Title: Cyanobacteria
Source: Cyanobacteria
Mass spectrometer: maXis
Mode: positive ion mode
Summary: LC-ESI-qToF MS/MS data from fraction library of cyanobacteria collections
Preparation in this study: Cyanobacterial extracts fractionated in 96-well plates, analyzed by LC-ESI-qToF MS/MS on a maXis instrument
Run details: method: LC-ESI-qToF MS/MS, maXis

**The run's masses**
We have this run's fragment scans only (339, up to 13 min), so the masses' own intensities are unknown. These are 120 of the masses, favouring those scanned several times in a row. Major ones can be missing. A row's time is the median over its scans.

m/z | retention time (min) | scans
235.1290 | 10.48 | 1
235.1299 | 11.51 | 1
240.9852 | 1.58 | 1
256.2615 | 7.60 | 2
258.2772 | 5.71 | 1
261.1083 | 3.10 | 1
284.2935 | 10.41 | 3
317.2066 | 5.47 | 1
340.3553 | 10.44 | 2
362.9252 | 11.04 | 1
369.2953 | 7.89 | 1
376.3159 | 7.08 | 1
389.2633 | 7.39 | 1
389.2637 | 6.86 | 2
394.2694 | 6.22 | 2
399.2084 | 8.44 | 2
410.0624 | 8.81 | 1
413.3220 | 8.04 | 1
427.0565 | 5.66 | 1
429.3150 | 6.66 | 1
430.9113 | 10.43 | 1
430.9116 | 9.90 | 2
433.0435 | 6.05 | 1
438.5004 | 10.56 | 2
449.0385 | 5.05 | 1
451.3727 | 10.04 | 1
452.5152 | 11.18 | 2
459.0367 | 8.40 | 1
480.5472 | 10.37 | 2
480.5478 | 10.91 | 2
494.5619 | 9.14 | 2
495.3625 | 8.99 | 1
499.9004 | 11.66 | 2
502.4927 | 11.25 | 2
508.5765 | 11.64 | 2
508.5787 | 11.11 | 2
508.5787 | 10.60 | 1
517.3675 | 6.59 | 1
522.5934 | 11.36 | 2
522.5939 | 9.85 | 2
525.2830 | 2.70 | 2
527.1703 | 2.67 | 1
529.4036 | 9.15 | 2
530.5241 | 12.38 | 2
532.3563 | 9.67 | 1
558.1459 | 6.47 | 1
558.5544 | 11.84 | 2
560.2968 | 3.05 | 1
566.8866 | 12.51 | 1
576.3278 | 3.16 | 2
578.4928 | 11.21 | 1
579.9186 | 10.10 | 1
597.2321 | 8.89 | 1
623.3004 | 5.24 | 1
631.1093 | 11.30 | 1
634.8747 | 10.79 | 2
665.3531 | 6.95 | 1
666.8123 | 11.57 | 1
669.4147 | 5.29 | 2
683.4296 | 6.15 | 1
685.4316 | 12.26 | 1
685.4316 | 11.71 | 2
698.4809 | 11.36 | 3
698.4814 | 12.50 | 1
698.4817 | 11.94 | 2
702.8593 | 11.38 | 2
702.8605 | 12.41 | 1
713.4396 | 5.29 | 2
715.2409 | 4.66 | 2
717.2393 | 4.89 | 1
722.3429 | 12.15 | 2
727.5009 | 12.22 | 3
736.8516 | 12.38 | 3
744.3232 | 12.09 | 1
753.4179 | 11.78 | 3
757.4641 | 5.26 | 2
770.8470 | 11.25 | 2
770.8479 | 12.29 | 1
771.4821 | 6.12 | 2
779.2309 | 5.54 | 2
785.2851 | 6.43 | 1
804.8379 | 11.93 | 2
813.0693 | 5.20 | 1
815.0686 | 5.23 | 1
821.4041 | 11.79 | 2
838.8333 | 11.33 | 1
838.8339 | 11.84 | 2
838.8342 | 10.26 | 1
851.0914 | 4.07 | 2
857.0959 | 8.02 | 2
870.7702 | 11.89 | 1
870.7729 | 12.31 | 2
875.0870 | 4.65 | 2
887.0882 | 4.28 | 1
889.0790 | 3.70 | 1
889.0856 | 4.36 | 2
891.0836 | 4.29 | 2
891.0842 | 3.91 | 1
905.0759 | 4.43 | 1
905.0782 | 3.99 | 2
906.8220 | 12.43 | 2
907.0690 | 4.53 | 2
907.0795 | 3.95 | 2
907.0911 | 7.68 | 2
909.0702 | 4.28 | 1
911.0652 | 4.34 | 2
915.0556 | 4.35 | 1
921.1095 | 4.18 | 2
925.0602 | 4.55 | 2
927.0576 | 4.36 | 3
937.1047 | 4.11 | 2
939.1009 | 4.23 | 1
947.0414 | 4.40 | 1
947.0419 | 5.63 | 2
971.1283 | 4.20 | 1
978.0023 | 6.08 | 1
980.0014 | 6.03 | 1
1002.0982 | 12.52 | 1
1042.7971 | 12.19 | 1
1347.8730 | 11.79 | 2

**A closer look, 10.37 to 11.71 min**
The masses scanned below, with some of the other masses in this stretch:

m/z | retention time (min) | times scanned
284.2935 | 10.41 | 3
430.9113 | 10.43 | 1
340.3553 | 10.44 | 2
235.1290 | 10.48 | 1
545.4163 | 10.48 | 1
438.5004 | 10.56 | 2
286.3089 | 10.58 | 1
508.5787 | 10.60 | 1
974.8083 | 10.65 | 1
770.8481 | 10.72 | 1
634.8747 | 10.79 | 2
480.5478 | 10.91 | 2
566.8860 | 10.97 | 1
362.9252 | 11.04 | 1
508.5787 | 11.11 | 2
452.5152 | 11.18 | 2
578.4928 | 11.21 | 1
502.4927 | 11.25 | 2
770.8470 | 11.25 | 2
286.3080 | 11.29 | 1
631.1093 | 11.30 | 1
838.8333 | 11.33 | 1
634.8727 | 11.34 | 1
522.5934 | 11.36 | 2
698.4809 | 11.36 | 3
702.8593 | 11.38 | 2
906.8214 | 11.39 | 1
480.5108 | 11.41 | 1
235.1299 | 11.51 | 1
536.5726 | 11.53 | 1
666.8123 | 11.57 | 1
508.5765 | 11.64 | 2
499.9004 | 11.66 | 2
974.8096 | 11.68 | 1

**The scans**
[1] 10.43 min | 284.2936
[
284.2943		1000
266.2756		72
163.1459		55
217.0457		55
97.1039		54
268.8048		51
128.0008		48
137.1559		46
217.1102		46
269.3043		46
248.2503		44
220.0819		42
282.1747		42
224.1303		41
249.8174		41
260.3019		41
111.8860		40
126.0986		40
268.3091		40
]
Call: Best ion formula, uncertain: C18H38NO+. A better scan would help confirm this.

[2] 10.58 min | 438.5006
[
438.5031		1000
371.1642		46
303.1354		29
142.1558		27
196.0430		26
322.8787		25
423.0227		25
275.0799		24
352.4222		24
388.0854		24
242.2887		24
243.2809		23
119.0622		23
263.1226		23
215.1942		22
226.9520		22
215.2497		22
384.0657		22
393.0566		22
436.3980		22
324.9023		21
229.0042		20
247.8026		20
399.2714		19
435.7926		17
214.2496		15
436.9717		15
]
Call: Best ion formula, uncertain: C30H64N+. A better scan would help confirm this.

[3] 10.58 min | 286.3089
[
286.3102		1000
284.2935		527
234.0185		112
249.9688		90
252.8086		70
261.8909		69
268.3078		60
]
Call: The ion is C18H40NO+. A better scan would help confirm this.

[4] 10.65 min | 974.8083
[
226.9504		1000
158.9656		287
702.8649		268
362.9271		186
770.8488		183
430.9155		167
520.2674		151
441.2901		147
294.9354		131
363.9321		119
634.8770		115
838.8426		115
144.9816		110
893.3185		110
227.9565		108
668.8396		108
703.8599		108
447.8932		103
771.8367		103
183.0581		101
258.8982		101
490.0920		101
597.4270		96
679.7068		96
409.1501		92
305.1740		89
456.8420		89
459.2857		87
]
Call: Best ion formula, uncertain: C63H108NO6+. A better scan would help confirm this. Some main peaks are unassigned, so the spectrum may be mixed.

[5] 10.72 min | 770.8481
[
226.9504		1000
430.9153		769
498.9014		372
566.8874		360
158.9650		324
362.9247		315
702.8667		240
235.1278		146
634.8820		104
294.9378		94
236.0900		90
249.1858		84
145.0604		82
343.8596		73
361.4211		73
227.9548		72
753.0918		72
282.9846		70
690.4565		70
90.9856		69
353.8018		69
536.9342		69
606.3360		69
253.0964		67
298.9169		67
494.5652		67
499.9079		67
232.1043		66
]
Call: Likely salt cluster ion. A better scan would help confirm this. (p = 0.88)

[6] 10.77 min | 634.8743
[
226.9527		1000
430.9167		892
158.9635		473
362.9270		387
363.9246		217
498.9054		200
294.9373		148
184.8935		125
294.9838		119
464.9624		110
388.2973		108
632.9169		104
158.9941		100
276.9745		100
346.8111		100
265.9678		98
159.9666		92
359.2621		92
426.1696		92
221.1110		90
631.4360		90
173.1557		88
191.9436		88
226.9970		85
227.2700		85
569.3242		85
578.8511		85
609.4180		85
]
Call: Likely salt cluster ion. A better scan would help confirm this. (p = 0.72)

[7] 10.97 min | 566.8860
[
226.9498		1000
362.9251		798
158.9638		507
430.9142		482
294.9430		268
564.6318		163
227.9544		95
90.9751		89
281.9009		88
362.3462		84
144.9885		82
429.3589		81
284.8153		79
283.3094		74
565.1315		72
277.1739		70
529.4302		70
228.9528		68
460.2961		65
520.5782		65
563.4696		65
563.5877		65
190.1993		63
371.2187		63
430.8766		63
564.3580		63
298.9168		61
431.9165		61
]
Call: Likely salt cluster ion. (p = 0.80)

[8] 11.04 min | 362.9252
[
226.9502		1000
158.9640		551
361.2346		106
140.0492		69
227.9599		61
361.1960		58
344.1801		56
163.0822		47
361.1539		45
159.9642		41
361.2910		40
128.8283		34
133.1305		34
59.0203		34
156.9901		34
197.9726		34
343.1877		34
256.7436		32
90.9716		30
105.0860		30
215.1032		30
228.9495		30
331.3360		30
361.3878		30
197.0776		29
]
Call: Likely salt cluster ion. (p = 0.80)

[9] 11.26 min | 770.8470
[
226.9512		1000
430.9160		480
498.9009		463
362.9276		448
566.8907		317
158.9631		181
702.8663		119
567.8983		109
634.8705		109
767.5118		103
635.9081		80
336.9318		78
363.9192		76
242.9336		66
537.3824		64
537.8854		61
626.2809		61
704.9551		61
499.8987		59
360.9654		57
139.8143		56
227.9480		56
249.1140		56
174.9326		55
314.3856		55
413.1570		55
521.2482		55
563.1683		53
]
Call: Likely salt cluster ion. (p = 0.90)

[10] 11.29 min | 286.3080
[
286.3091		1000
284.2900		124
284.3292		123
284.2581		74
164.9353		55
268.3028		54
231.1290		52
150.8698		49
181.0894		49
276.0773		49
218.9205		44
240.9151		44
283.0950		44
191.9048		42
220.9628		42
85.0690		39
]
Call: Best ion formula, uncertain: C18H40NO+. A better scan would help confirm this.

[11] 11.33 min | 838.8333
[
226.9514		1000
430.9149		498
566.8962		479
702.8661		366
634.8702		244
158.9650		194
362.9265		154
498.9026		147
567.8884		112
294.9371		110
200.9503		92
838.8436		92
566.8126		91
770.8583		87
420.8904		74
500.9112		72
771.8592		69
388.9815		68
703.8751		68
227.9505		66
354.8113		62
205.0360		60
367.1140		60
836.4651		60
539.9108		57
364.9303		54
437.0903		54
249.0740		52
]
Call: Likely salt cluster ion. (p = 0.77)

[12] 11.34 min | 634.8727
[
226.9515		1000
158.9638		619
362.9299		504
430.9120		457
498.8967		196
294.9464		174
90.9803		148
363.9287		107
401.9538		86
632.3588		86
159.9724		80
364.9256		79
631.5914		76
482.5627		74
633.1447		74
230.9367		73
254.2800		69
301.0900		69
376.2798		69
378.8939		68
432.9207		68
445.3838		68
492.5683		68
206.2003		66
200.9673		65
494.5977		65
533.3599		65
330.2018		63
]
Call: Likely salt cluster ion. (p = 0.80)

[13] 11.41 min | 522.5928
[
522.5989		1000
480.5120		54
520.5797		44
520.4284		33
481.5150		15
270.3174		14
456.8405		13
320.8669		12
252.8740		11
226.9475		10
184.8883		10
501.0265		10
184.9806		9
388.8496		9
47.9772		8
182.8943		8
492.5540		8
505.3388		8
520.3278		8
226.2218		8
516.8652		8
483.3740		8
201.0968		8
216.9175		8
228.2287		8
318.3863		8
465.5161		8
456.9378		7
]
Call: Best ion formula, uncertain: C36H76N+. A better scan would help confirm this.

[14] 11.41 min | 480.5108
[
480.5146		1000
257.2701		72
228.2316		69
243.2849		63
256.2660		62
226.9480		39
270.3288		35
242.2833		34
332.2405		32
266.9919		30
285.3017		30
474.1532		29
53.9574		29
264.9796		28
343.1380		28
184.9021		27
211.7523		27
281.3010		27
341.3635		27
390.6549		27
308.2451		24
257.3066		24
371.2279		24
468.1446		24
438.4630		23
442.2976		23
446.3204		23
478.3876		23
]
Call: Best ion formula, uncertain: C32H66NO+. A better scan would help confirm this.

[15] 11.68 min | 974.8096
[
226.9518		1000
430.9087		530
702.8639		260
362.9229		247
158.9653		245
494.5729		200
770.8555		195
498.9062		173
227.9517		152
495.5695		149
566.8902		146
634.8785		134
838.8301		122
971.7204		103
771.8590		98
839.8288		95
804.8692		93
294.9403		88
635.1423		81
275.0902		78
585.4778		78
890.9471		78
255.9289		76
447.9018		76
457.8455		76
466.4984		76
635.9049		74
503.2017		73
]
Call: Best ion formula, uncertain: C63H108NO6+. A better scan would help confirm this. Some main peaks are unassigned, so the spectrum may be mixed.

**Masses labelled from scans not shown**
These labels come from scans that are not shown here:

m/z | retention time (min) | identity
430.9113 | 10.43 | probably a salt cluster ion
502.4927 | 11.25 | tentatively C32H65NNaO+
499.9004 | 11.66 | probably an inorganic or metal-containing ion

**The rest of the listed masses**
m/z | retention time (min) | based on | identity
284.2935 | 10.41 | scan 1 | tentatively C18H38NO+
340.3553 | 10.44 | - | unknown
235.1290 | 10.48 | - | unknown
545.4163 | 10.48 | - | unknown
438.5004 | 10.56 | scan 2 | tentatively C30H64N+
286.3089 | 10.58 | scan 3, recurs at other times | probably C18H40NO+ (perhaps background, or a peak's tail)
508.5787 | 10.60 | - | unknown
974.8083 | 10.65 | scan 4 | tentatively C63H108NO6+ (the spectrum may be mixed)
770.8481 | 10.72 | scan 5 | probably a salt cluster ion
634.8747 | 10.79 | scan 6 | probably a salt cluster ion
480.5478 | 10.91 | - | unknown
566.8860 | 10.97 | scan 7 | probably a salt cluster ion
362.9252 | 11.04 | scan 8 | probably a salt cluster ion
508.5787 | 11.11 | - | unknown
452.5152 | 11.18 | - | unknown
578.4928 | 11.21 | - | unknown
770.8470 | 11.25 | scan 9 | probably a salt cluster ion
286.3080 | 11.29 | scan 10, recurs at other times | tentatively C18H40NO+ (perhaps background, or a peak's tail)
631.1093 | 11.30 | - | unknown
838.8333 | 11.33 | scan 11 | probably a salt cluster ion
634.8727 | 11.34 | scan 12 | probably a salt cluster ion
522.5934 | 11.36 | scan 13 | tentatively C36H76N+
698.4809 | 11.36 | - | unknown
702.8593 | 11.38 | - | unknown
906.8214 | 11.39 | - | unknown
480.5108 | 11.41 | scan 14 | tentatively C32H66NO+
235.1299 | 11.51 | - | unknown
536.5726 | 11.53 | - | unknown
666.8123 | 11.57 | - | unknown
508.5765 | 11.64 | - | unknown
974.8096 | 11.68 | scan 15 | tentatively C63H108NO6+ (the spectrum may be mixed)